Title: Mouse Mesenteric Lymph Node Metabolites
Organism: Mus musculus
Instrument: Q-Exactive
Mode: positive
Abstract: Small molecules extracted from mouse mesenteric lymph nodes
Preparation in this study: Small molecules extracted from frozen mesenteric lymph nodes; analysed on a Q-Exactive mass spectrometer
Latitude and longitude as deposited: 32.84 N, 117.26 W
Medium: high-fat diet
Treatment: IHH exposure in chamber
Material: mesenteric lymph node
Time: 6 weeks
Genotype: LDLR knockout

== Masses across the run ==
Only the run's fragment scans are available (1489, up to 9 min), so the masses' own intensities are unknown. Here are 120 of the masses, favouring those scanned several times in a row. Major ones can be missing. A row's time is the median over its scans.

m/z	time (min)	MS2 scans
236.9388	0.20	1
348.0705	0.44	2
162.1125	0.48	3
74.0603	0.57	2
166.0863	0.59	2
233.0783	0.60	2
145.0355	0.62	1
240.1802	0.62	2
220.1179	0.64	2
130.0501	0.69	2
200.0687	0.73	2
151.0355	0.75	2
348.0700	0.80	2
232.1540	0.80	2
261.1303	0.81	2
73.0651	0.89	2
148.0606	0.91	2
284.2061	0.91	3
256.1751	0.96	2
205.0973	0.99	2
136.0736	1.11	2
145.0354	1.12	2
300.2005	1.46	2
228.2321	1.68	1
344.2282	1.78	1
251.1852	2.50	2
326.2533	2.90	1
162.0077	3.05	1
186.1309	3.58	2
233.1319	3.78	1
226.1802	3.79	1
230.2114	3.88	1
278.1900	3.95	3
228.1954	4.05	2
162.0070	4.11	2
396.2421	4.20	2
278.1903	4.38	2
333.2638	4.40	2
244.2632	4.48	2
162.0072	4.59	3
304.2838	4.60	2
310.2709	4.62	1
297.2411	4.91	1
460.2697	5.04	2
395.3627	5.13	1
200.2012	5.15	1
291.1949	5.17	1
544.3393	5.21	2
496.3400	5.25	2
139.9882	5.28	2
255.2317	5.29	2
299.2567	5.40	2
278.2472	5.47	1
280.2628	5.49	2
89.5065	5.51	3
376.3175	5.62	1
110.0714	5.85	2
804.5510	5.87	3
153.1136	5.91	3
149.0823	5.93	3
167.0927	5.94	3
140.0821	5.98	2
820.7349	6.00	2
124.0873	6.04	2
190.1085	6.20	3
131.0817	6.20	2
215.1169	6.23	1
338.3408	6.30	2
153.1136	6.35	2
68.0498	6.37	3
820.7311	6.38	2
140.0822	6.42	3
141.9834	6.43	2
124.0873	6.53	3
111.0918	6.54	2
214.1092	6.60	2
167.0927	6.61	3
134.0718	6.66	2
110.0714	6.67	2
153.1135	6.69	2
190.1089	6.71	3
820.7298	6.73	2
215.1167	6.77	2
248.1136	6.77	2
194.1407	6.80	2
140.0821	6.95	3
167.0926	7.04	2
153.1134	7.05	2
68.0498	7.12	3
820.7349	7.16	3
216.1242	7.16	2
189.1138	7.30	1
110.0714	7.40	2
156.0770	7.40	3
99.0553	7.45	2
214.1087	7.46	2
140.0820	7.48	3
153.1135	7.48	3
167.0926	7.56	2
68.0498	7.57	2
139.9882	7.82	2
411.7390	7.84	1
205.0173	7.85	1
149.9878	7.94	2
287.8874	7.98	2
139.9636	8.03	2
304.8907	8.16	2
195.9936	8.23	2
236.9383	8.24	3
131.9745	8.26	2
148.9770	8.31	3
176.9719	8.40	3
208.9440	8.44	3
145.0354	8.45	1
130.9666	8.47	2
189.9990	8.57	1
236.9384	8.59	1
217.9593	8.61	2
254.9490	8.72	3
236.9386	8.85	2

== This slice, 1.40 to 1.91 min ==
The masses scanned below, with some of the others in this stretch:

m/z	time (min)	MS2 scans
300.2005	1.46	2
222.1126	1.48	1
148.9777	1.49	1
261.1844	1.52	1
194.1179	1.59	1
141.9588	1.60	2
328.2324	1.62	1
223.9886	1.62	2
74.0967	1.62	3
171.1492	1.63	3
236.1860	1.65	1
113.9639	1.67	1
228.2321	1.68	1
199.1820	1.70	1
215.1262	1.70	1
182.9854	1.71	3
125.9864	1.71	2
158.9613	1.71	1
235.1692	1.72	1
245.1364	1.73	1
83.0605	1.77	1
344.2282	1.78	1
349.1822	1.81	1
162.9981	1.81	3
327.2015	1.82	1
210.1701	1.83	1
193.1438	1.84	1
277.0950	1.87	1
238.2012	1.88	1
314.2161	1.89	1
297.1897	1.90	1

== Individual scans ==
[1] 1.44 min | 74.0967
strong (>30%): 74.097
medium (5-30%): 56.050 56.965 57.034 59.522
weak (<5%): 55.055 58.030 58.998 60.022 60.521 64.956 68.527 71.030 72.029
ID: Tentative composition C4H12N+.

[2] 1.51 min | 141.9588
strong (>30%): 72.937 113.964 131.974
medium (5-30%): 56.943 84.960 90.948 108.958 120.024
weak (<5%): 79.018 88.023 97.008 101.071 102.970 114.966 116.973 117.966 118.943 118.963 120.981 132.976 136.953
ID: Reads as inorganic or metal-containing ion. (p = 0.80)

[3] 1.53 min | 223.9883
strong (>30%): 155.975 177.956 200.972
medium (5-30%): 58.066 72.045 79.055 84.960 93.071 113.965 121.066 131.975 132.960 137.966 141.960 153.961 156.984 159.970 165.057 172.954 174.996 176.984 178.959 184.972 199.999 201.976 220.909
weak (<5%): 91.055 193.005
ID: Reads as inorganic or metal-containing ion. (p = 0.80)

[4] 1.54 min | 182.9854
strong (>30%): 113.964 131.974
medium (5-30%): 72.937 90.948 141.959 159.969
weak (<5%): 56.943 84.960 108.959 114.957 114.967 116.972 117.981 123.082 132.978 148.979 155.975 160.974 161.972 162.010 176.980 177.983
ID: Reads as inorganic or metal-containing ion. (p = 0.80)

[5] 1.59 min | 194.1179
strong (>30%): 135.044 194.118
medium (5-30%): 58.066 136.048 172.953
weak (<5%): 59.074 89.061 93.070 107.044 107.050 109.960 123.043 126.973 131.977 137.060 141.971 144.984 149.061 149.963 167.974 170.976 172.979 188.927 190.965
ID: Ion formula C11H16NO2+; adduct and structure open. A better scan would help confirm this. (p = 0.97).
Assigned peaks: m/z 58.066 C3H8N+; m/z 135.044 C8H7O2+ (C3H9N lost); m/z 194.118 precursor

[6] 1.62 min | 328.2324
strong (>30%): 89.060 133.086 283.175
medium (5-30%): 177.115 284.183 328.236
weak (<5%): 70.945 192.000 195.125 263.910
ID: Tentative composition C14H34NO7+. (p = 0.90). Class: Organooxygen compounds.
Assigned peaks: m/z 89.060 C4H9O2+; m/z 133.086 C6H13O3+; m/z 177.115 C11H15NO+•; m/z 283.175 C12H27O7+ (C2H7N lost); m/z 328.236 precursor

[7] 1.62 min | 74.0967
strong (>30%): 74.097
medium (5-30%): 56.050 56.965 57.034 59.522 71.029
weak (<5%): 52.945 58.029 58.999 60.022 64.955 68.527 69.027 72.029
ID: Tentative composition C4H12N+.

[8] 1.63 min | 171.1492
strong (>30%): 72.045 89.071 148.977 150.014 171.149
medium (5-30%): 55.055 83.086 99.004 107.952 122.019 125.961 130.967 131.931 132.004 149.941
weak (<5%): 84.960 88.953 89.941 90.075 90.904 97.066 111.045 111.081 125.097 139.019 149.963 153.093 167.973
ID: Tentative composition C9H19N2O+. A better scan would help confirm this.

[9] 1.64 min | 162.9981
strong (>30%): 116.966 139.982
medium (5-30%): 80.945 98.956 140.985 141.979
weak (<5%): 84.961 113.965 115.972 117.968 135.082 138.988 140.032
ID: Reads as inorganic or metal-containing ion. (p = 0.80)

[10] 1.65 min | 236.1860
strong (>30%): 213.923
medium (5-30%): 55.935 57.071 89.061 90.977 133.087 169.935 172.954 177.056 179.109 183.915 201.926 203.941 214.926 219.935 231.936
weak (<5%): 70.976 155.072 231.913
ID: Fragments with one fitting formula: 89.061 C4H9O2+, 57.071 C4H9+. No formula scored well. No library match.

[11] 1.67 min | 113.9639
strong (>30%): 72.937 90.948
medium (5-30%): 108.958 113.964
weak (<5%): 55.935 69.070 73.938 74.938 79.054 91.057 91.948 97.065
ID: Probably not a sample metabolite as such: iron adduct ion, FeC2H4NO+. (p = 0.97)

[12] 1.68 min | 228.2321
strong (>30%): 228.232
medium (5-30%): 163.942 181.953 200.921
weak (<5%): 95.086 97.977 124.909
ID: Tentative composition C14H30NO+. A better scan would help confirm this.

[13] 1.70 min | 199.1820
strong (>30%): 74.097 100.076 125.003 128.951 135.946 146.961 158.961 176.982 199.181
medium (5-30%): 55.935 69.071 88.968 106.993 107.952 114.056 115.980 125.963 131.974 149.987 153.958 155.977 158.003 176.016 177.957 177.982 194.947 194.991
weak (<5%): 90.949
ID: Likely formula C11H22N2O ([M+H]+, ion C11H23N2O+). Some main peaks are unassigned, so the spectrum may be mixed.

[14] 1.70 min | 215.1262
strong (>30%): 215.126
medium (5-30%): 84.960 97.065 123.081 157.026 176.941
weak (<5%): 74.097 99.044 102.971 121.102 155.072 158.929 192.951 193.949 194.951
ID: Fragments with one fitting formula: 99.044 C5H7O2+, 74.097 C4H12N+. No formula scored well. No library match.

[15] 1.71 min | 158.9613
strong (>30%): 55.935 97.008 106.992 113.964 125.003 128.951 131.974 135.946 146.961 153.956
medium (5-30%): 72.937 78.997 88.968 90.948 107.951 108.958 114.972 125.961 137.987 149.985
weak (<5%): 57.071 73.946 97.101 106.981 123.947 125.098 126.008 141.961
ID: Reads as salt cluster ion. (p = 0.80)

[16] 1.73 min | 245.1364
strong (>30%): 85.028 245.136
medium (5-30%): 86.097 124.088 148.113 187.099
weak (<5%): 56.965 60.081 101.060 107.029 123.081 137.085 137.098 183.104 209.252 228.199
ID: Fragments with one fitting formula: 86.097 C5H12N+, 60.081 C3H10N+. No formula scored well. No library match.

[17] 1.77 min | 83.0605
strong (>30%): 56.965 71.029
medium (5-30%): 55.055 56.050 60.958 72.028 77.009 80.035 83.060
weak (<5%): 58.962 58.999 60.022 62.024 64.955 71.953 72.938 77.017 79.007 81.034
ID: Tentative composition C4H7N2+. This spectrum alone may not be enough to confirm it. Some main peaks are unassigned, so the spectrum may be mixed.

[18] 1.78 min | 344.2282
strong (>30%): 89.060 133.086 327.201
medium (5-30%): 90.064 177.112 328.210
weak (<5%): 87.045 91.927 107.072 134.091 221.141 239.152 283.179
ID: Best structure, with high confidence: heptaethylene glycol, OCCOCCOCCOCCOCCOCCOCCO (C14H30O8, [M+NH4]+). (p = 0.96). Class: Organooxygen compounds.
Chance of each structure for C14H30O8 [M+NH4]+: heptaethylene glycol, OCCOCCOCCOCCOCCOCCOCCO (0.96); none of these (0.04)
Assigned peaks: m/z 87.045 C4H7O2+; m/z 89.060 C4H9O2+; m/z 133.086 C6H13O3+; m/z 177.112 C8H17O4+; m/z 327.201 C14H31O8+ (NH3 lost)

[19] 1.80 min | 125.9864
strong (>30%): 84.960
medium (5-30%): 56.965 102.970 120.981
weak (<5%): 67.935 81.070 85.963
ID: Probably not a sample metabolite as such: calcium adduct ion, CaC3H4NO2+. (p = 0.65)

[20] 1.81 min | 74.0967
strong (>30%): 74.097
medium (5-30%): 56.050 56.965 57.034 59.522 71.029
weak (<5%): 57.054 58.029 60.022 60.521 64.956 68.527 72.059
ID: Tentative composition C4H12N+.

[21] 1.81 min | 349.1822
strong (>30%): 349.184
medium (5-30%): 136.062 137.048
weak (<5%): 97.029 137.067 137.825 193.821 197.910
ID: Appears at about the same time as scan 18, and the two masses fit one molecule, C14H30O8, as [M+NH4]+ there and [M+Na]+ here. The ion is then C14H30NaO8+.

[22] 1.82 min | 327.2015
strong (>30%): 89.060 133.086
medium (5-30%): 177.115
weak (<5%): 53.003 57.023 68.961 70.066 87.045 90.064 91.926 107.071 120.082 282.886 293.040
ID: Appears at about the same time as scan 18, and the two masses fit one molecule, C14H30O8, as [M+NH4]+ there and [M+H]+ here. Best structure, with high confidence: heptaethylene glycol, OCCOCCOCCOCCOCCOCCOCCO (C14H30O8, [M+H]+). (p = 0.96). Class: Organooxygen compounds.
Chance of each structure for C14H30O8 [M+H]+: heptaethylene glycol, OCCOCCOCCOCCOCCOCCOCCO (0.96); none of these (0.04)
Assigned peaks: m/z 89.060 C4H9O2+; m/z 133.086 C6H13O3+

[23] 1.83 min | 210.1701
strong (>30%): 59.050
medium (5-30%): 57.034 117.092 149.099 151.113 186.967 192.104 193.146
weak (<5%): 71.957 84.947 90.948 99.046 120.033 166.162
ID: Likely formula C9H20O4 ([M+NH4]+, ion C9H24NO4+). (p = 0.90). Class: Organooxygen compounds. A better scan would help confirm this.
Chance of each structure for C9H20O4 [M+NH4]+: 2-[2-(2-hydroxypropoxy)propoxy]propan-1-ol, CC(O)COC(C)COC(C)CO (0.19); none of these (0.81)
Assigned peaks: m/z 57.034 C3H5O+; m/z 59.050 C3H7O+

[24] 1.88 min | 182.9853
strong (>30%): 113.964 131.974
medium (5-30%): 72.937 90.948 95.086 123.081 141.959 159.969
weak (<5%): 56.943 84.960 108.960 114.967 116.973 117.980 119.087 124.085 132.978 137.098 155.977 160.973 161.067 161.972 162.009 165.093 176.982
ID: Reads as inorganic or metal-containing ion. (p = 0.80)

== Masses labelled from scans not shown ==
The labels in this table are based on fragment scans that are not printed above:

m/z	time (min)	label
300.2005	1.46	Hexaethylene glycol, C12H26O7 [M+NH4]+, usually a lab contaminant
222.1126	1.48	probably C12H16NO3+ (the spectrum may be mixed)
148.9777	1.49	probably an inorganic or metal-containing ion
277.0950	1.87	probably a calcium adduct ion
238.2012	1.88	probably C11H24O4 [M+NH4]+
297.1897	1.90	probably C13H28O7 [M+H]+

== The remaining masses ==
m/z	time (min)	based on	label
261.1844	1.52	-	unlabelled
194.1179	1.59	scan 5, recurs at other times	probably C11H16NO2+ (perhaps background, or a peak's tail)
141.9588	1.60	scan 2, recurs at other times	probably an inorganic or metal-containing ion (perhaps background, or a peak's tail)
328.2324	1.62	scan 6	tentatively C14H34NO7+
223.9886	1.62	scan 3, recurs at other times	probably an inorganic or metal-containing ion (perhaps background, or a peak's tail)
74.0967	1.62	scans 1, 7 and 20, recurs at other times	tentatively C4H12N+ (perhaps background, or a peak's tail)
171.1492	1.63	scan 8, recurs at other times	tentatively C9H19N2O+ (perhaps background, or a peak's tail)
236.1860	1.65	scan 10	unlabelled
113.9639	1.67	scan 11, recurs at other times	probably an iron adduct ion (perhaps background, or a peak's tail)
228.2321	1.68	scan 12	tentatively C14H30NO+
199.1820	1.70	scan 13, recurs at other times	probably C11H22N2O [M+H]+ (the spectrum may be mixed) (perhaps background, or a peak's tail)
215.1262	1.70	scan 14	unlabelled
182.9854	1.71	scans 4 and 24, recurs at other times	probably an inorganic or metal-containing ion (perhaps background, or a peak's tail)
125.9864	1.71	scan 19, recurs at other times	probably a calcium adduct ion (perhaps background, or a peak's tail)
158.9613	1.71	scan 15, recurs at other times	probably a salt cluster ion (perhaps background, or a peak's tail)
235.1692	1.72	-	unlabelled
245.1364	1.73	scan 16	unlabelled
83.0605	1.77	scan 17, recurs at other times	tentatively C4H7N2+ (the spectrum may be mixed) (perhaps background, or a peak's tail)
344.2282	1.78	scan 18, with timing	probably [M+NH4]+ of the molecule that gives 327.2015 (heptaethylene glycol), usually a lab contaminant
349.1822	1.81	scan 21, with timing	probably [M+Na]+ of the molecule that gives 327.2015 (heptaethylene glycol), usually a lab contaminant
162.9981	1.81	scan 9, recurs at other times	probably an inorganic or metal-containing ion (perhaps background, or a peak's tail)
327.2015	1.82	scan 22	heptaethylene glycol, C14H30O8 [M+H]+, usually a lab contaminant
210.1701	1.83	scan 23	probably C9H20O4 [M+NH4]+
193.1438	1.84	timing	probably [M+H]+ of the molecule that gives 210.1701 (C9H20O4)
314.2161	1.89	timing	probably [M+NH4]+ of the molecule that gives 297.1897 (C13H28O7)

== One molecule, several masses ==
- At 1.82 min, 3 masses probably come from one molecule, heptaethylene glycol (C14H30O8), usually a lab contaminant: 327.2015 [M+H]+, 349.1822 [M+Na]+ and 344.2282 [M+NH4]+.
- At 1.83 min, 2 masses probably come from one molecule, C9H20O4: 210.1701 [M+NH4]+ and 193.1438 [M+H]+.
- At 1.90 min, 2 masses probably come from one molecule, C13H28O7: 297.1897 [M+H]+ and 314.2161 [M+NH4]+.